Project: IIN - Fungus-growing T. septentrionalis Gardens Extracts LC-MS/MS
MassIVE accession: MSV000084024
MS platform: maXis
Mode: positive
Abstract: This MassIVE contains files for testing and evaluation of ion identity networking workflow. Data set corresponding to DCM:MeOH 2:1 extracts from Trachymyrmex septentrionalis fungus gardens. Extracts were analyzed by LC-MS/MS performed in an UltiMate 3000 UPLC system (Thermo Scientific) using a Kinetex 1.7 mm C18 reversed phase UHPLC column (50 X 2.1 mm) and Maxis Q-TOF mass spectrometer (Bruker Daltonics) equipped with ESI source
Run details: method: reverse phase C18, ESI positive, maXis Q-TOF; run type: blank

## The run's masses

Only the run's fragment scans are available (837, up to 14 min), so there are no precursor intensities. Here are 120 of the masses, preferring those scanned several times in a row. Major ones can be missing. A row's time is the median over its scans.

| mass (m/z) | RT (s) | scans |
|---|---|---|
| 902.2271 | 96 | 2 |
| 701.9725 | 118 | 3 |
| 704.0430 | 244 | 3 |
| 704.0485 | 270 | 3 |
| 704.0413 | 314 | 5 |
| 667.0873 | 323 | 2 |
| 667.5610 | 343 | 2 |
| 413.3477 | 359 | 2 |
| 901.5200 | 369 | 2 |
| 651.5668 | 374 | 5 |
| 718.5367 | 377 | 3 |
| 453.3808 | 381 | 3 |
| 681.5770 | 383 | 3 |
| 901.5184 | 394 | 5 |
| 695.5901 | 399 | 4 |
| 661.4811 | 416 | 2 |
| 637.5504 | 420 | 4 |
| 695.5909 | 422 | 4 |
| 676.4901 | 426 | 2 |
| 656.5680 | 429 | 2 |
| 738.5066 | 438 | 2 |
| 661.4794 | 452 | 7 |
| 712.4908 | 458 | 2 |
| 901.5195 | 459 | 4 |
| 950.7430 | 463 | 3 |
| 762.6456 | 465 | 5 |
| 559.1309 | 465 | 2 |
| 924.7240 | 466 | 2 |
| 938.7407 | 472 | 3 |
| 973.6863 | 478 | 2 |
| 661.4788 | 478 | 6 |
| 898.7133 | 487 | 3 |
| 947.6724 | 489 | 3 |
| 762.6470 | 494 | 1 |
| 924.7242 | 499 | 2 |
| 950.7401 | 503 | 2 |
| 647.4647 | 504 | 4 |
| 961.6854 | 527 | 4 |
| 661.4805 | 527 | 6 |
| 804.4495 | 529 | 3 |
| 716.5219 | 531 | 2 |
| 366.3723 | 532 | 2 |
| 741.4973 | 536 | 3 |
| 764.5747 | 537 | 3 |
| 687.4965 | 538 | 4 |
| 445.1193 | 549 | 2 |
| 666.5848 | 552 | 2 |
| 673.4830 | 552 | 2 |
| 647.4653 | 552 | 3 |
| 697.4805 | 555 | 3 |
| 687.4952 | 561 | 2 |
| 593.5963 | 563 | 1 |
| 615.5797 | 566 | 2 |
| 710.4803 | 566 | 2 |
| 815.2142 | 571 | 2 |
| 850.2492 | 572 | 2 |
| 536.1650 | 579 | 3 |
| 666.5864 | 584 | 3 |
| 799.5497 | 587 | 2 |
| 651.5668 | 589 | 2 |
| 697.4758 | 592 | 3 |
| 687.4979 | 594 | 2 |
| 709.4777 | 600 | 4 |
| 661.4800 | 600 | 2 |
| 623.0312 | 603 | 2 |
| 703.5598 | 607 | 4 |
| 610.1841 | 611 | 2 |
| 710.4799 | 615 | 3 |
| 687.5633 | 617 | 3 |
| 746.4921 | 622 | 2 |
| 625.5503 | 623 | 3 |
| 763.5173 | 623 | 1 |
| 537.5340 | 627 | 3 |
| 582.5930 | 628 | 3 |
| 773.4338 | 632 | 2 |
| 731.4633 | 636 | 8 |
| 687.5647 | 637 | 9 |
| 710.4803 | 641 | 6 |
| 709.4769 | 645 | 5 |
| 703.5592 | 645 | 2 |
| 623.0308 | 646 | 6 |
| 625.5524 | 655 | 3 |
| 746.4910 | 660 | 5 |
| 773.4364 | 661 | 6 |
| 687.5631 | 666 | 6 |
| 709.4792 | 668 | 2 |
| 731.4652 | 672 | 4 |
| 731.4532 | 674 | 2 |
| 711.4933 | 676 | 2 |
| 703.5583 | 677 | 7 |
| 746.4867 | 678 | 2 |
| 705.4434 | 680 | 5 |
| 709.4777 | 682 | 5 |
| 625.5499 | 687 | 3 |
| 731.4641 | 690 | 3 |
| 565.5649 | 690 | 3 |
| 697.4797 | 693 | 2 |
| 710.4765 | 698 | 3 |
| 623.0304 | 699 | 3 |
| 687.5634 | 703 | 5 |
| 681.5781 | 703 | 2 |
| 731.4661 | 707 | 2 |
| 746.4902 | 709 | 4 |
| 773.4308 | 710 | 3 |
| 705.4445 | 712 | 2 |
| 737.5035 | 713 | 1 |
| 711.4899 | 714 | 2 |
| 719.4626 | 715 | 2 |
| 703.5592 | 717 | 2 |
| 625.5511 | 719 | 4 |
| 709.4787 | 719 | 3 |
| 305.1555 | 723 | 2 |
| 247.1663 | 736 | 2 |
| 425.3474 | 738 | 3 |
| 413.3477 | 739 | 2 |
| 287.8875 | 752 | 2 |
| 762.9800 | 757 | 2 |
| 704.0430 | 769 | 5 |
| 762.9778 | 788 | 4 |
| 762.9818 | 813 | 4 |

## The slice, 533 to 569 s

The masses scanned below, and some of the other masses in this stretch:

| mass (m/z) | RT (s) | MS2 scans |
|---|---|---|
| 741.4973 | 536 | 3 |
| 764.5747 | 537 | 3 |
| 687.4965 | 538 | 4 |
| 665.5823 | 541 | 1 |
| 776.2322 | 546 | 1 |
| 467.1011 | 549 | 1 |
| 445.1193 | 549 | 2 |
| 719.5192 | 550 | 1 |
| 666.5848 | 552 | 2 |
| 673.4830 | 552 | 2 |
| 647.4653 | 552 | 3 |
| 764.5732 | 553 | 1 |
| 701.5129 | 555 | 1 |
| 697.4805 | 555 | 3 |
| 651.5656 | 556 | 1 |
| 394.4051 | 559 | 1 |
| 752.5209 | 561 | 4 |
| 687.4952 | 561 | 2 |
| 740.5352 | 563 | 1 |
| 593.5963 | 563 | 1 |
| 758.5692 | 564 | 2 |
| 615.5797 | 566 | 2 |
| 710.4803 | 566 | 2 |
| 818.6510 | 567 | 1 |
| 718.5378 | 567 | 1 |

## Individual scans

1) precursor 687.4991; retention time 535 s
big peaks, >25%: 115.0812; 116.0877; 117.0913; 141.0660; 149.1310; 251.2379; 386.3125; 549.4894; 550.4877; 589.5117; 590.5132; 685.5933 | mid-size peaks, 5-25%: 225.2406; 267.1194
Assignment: Ion formula probably C38H72O8P+. A better scan would help confirm this.

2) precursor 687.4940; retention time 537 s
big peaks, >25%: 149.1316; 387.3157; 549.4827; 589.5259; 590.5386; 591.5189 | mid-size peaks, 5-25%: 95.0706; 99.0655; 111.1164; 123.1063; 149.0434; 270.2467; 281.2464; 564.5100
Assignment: Ion formula probably C38H72O8P+. Confidence 0.57.
Peaks:
- m/z 111.1164 C8H15+
- m/z 149.0434 C5H9O5+
- m/z 149.1316 C11H17+
- m/z 281.2464 C18H33O2+

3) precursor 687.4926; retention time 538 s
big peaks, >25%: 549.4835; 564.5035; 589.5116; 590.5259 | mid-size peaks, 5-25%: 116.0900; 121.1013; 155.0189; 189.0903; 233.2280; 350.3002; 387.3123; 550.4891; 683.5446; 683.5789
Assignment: Ion formula probably C38H72O8P+.

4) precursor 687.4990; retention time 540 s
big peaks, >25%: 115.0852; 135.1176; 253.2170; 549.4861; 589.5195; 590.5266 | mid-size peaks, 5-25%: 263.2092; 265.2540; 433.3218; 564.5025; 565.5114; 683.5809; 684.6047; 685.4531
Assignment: Ion formula probably C38H72O8P+. A better scan would help confirm this.

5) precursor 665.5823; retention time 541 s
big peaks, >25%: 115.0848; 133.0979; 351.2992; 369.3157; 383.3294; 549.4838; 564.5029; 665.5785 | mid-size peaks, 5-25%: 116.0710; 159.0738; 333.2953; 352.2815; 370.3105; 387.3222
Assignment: Ion formula probably C40H77N2O5+. Confidence 0.79.
Candidates for C40H76N2O5 [M+H]+, with the chance of each:
- CCCCCCCCCCCCCC(CC(=O)NC(CCCN)C(=O)O)OC(=O)CCCCCCCCCC1CC1CCCCCC, p=0.17
- CCCCCCCCCC=CCCCCCCCC(=O)OC(CCCCCCCC)CCCCCCC(=O)NC(CCCN)C(=O)O, p=0.10
- CCCCCCCCC=CCCCCCCCC(=O)OC(CCCCCCCC)CCCCCCCC(=O)NC(CCCN)C(=O)O, p=0.04
- something else, p=0.69
Peaks:
- m/z 116.0710 C5H10NO2+
- m/z 133.0979 C5H13N2O2+
- m/z 351.2992 C21H39N2O2+
- m/z 352.2815 C21H38NO3+
- m/z 383.3294 C22H43N2O3+
- m/z 387.3222 C21H43N2O4+
- m/z 549.4838 C35H65O4+
- m/z 665.5785 C40H77N2O5+ (precursor)

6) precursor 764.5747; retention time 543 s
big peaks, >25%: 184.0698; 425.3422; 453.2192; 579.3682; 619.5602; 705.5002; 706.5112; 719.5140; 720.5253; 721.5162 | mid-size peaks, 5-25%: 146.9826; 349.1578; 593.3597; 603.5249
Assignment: Losses from the precursor: C2H7N to 719.5140, C3H9N to 705.5002.

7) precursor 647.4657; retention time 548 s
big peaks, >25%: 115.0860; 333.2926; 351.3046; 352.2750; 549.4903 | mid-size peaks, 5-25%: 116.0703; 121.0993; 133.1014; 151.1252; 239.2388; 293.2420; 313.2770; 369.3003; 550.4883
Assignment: Ion C35H68O8P+, likely [M+H]+ of C35H67O8P; structure open. Confidence 0.74. Likely class: Glycerophospholipids.
Peaks:
- m/z 133.1014 C10H13+
- m/z 239.2388 C16H31O+
- m/z 369.3003 C22H41O4+
- m/z 549.4903 C35H65O4+ (H3PO4 lost)

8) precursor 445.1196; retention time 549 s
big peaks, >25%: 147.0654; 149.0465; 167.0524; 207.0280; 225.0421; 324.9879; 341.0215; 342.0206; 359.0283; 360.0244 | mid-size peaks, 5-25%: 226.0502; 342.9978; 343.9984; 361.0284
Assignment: Reads as siloxane background ion. Confidence 0.95.

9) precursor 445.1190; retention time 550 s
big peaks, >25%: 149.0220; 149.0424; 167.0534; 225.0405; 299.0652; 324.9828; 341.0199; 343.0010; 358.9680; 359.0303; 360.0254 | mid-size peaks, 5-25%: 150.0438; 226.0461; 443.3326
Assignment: Reads as siloxane background ion. A better scan would help confirm this. Confidence 0.93.

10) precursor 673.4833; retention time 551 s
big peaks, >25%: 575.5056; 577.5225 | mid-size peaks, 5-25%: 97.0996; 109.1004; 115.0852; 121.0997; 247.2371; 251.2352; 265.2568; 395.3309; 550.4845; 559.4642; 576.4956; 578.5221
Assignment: Tentatively the lipid PA 34:2 (C37H69O8P, [M+H]+). Confidence 0.64.
Peaks:
- m/z 109.1004 C8H13+
- m/z 251.2352 C17H31O+
- m/z 395.3309 C21H48O4P+
- m/z 575.5056 C37H67O4+ (H3PO4 lost)
- m/z 577.5225 C37H69O4+ (HO4P lost)

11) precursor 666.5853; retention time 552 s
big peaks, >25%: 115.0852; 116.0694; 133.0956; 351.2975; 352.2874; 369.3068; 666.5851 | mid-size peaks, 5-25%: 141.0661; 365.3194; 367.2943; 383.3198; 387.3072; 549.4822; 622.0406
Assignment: Fragments with one fitting formula: 116.0694 C5H10NO2+, 115.0852 C5H11N2O+.

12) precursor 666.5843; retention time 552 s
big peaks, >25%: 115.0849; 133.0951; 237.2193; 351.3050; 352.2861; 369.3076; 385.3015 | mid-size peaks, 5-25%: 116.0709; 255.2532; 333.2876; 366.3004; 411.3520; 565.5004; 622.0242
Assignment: Ion formula probably C40H77N2O5+. What was isolated is the M+1 isotope of that ion.

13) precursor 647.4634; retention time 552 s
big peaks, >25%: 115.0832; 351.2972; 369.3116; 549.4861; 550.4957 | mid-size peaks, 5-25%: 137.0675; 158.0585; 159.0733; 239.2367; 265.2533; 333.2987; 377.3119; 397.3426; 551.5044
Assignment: Ion C35H68O8P+, likely [M+H]+ of C35H67O8P; structure open. Confidence 0.74.
Peaks:
- m/z 239.2367 C16H31O+
- m/z 265.2533 C18H33O+
- m/z 333.2987 C19H41O4+
- m/z 549.4861 C35H65O4+ (H3PO4 lost)
- m/z 551.5044 C35H67O4+ (HO4P lost)

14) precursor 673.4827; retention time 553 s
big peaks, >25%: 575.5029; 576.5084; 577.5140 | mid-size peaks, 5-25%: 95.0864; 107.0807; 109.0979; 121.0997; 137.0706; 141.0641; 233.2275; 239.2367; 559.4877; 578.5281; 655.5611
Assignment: Ion C37H70O8P+, likely [M+H]+ of C37H69O8P; structure open. Confidence 0.82. Likely class: Glycerophospholipids.
Peaks:
- m/z 95.0864 C7H11+
- m/z 233.2275 C17H29+
- m/z 239.2367 C16H31O+
- m/z 559.4877 C33H68O4P+
- m/z 575.5029 C37H67O4+ (H3PO4 lost)
- m/z 577.5140 C37H69O4+ (HO4P lost)

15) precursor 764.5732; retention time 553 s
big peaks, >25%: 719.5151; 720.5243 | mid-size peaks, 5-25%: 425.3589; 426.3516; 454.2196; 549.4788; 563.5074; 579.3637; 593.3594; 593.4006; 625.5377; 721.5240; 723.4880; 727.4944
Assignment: Losses from the precursor: C2H7N to 719.5151.

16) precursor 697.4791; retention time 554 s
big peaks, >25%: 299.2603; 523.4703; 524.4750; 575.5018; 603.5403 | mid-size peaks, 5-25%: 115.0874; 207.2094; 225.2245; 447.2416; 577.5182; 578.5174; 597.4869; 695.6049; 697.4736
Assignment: Tentatively the lipid PA 34:1 (C37H71O8P, [M+Na]+). Confidence 0.57.
Peaks:
- m/z 299.2603 C18H35O3+
- m/z 575.5018 C35H68NaO4+
- m/z 577.5182 C35H70NaO4+
- m/z 697.4736 C37H71NaO8P+ (precursor)

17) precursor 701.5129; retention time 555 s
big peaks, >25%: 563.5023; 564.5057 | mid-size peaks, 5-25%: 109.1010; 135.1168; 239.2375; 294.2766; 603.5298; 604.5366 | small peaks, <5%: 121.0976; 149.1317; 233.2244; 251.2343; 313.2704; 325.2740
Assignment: Fragments with one fitting formula: 135.1168 C10H15+, 109.1010 C8H13+.

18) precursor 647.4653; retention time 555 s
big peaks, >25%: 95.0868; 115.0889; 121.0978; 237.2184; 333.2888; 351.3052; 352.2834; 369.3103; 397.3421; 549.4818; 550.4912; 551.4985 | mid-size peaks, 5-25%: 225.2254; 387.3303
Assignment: Ion formula probably C35H68O8P+. A better scan would help confirm this.

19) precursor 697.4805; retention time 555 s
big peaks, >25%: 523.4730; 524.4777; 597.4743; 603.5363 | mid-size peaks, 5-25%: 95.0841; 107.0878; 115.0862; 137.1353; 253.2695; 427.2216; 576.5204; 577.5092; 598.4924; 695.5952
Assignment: Fragments with one fitting formula: 115.0862 C5H11N2O+.

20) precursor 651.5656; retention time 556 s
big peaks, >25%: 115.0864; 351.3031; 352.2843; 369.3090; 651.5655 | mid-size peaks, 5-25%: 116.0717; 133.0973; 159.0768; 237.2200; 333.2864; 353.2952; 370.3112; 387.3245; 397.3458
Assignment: Ion C39H75N2O5+, likely [M+H]+ of C39H74N2O5; structure open. Confidence 0.93. Likely class: Carboxylic acids and derivatives.
Candidates for C39H74N2O5 [M+H]+, with the chance of each:
- CCCCCCCCC=CCCCCCCCC(=O)OC(CCCCCCCCCCCCC)CC(=O)NC(CCCN)C(=O)O (in silico), p=0.09
- CCCCCCCCC=CCCCCCCCC(=O)OC(CCCCCCCC)CCCCCCC(=O)NC(CCCN)C(=O)O, p=0.07
- something else, p=0.84
Peaks:
- m/z 115.0864 C5H11N2O+
- m/z 116.0717 C5H10NO2+
- m/z 133.0973 C5H13N2O2+
- m/z 159.0768 C6H11N2O3+
- m/z 237.2200 C16H29O+
- m/z 352.2843 C21H38NO3+
- m/z 353.2952 C24H37N2+
- m/z 369.3090 C21H41N2O3+
- m/z 387.3245 C21H43N2O4+
- m/z 651.5655 C39H75N2O5+ (precursor)

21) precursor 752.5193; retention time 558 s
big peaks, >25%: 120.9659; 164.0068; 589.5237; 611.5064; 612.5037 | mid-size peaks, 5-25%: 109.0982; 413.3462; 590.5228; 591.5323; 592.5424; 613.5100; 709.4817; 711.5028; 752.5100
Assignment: Ion C40H76NNaO8P+, likely [M+Na]+ of C40H76NO8P; structure open. Confidence 0.74. Likely class: Glycerophospholipids.
Peaks:
- m/z 164.0068 C2H8NNaO4P+
- m/z 589.5237 C38H69O4+
- m/z 612.5037 C34H72NNaO4P+
- m/z 709.4817 C38H71NaO8P+ (C2H5N lost)

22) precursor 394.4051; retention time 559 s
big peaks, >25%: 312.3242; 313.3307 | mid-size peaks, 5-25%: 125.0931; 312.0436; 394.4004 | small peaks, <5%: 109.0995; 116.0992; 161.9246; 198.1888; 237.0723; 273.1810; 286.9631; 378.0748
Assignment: Ion C26H52NO+, likely [M+H]+ of C26H51NO; structure open. A better scan would help confirm this. Confidence 0.91.
Candidates for C26H51NO [M+H]+, with the chance of each:
- CCCCCCCCCCCCCCCCCCCC(=O)NC1CCCCC1 (in silico), p=0.11
- something else, p=0.89
Peaks:
- m/z 312.3242 C20H42NO+ (C6H10 lost)
- m/z 394.4004 C26H52NO+ (precursor)

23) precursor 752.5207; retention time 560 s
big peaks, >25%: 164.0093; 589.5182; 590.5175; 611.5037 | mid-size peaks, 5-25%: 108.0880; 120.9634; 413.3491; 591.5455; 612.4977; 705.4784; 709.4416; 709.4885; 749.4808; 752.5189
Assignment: Ion formula probably C40H76NNaO8P+.
Peaks:
- m/z 705.4784 C39H71NaO7P+ (CH5NO lost)
- m/z 752.5189 C40H76NNaO8P+ (precursor)

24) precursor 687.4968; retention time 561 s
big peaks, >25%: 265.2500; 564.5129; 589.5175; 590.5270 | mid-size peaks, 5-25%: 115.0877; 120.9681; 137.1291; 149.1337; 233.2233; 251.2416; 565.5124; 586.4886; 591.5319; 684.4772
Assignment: Probably PA 35:2, C38H71O8P, as [M+H]+. Confidence 0.74.
Peaks:
- m/z 120.9681 C2H2O4P+
- m/z 149.1337 C11H17+
- m/z 589.5175 C38H69O4+ (H3PO4 lost)
- m/z 591.5319 C38H71O4+ (HO4P lost)

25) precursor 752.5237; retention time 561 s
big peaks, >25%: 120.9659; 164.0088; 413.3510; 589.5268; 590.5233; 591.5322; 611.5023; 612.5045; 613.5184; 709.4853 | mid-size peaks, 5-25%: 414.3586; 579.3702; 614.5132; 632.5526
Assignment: Ion formula probably C42H75NO8P+. Confidence 0.57.
Peaks:
- m/z 414.3586 C24H48NO4+
- m/z 591.5322 C38H71O4+
- m/z 611.5023 C40H67O4+
- m/z 613.5184 C40H69O4+
- m/z 614.5132 C39H68NO4+
- m/z 709.4853 C40H70O8P+ (C2H5N lost)

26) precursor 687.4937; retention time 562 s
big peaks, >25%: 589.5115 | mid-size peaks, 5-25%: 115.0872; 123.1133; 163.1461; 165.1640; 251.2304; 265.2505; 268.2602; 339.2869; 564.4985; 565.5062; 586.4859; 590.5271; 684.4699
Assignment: Ion formula probably C38H72O8P+. Much of the strong signal is not assigned to this ion.

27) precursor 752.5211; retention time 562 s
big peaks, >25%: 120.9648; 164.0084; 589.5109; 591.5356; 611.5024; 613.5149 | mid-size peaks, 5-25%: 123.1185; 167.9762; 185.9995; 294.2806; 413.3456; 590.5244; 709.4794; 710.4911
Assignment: Ion formula probably C40H76NNaO8P+.
Peaks:
- m/z 164.0084 C2H8NNaO4P+
- m/z 294.2806 C19H36NO+
- m/z 613.5149 C38H70NaO4+
- m/z 709.4794 C38H71NaO8P+ (C2H5N lost)

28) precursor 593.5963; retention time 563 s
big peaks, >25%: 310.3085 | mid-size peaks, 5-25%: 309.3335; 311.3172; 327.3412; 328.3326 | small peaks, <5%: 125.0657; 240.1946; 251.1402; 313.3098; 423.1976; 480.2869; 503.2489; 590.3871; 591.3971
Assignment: Ion formula probably C38H77N2O2+. Confidence 0.86.
Candidates for C38H76N2O2 [M+H]+, with the chance of each:
- CCCCCCCCCCCCCCCCCC(=O)NCCNC(=O)CCCCCCCCCCCCCCCCC, p=0.45
- CC(C)CCCCCCCCCCCCCCC(=O)NCCNC(=O)CCCCCCCCCCCCCCC(C)C, p=0.06
- something else, p=0.49
Peaks:
- m/z 310.3085 C20H40NO+
- m/z 313.3098 C20H41O2+

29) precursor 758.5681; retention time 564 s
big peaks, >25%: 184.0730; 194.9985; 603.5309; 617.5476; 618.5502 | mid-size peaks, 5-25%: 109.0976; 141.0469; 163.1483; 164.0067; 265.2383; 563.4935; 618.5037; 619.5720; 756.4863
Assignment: Ion formula C42H81NO8P+; adduct and structure open. Confidence 0.97. Likely class: Glycerophospholipids.
Peaks:
- m/z 163.1483 C12H19+
- m/z 184.0730 C5H15NO4P+
- m/z 617.5476 C40H73O4+
- m/z 618.5037 C38H68NO5+

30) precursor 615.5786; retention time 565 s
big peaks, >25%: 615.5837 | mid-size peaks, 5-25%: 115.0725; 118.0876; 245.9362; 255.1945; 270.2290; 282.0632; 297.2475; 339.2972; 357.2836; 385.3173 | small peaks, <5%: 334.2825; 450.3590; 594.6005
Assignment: Ion formula probably C38H76N2NaO2+. This ion alone may not settle the call.

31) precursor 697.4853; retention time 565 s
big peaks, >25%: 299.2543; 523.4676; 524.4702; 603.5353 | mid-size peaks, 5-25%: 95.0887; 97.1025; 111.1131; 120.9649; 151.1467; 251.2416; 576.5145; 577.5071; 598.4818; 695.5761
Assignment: No annotation.

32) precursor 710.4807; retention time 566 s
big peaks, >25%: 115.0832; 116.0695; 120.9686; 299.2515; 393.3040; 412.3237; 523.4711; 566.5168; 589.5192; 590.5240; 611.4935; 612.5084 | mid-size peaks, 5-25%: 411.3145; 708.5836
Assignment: Losses from the precursor: H3PO4 to 612.5084. Fragments with one fitting formula: 116.0695 C5H10NO2+.

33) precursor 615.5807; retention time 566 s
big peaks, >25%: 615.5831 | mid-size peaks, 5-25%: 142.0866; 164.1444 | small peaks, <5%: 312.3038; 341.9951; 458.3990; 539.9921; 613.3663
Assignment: Ion formula probably C38H76N2NaO2+. This ion alone may not settle the call. Confidence 0.67.
Peaks:
- m/z 142.0866 C7H12NO2+
- m/z 164.1444 C11H18N+
- m/z 458.3990 C28H53NNaO2+
- m/z 615.5831 C38H76N2NaO2+ (precursor)

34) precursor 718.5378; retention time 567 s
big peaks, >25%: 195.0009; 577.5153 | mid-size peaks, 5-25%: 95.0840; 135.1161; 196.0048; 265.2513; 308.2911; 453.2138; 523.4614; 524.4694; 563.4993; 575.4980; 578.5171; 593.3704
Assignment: Level 3: PE 34:1 | C39H76NO8P | [M+H]+.
Peaks:
- m/z 135.1161 C10H15+
- m/z 265.2513 C18H33O+
- m/z 524.4694 C32H62NO4+
- m/z 577.5153 C37H69O4+

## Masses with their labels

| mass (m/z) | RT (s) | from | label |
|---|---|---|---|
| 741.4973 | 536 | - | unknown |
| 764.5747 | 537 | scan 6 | unknown |
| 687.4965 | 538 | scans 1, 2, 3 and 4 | tentatively C38H72O8P+ |
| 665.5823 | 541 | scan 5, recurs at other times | tentatively C40H77N2O5+ (perhaps background, or a peak's tail) |
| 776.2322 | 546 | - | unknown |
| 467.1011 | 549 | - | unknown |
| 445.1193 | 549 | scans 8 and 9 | probably a siloxane background ion |
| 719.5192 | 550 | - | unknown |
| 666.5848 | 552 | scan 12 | perhaps an isotope peak of C40H77N2O5+ |
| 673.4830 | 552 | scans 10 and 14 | tentatively PA 34:2, C37H69O8P [M+H]+ |
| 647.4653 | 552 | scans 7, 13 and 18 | probably C35H67O8P [M+H]+ |
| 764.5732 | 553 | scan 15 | unknown |
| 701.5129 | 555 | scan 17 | unknown |
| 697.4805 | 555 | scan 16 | tentatively PA 34:1, C37H71O8P [M+Na]+ |
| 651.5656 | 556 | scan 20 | probably C39H74N2O5 [M+H]+ |
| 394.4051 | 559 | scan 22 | probably C26H51NO [M+H]+ |
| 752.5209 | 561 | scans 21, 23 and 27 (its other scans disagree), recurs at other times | probably C40H76NO8P [M+Na]+ (perhaps background, or a peak's tail) |
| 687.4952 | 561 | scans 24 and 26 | likely PA 35:2, C38H71O8P [M+H]+ |
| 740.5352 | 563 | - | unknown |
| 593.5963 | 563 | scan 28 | tentatively C38H77N2O2+ |
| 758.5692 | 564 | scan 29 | C42H81NO8P+ |
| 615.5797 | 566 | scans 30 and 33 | tentatively C38H76N2NaO2+ |
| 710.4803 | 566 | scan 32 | unknown |
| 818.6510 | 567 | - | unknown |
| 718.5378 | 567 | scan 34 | PE 34:1, C39H76NO8P [M+H]+ |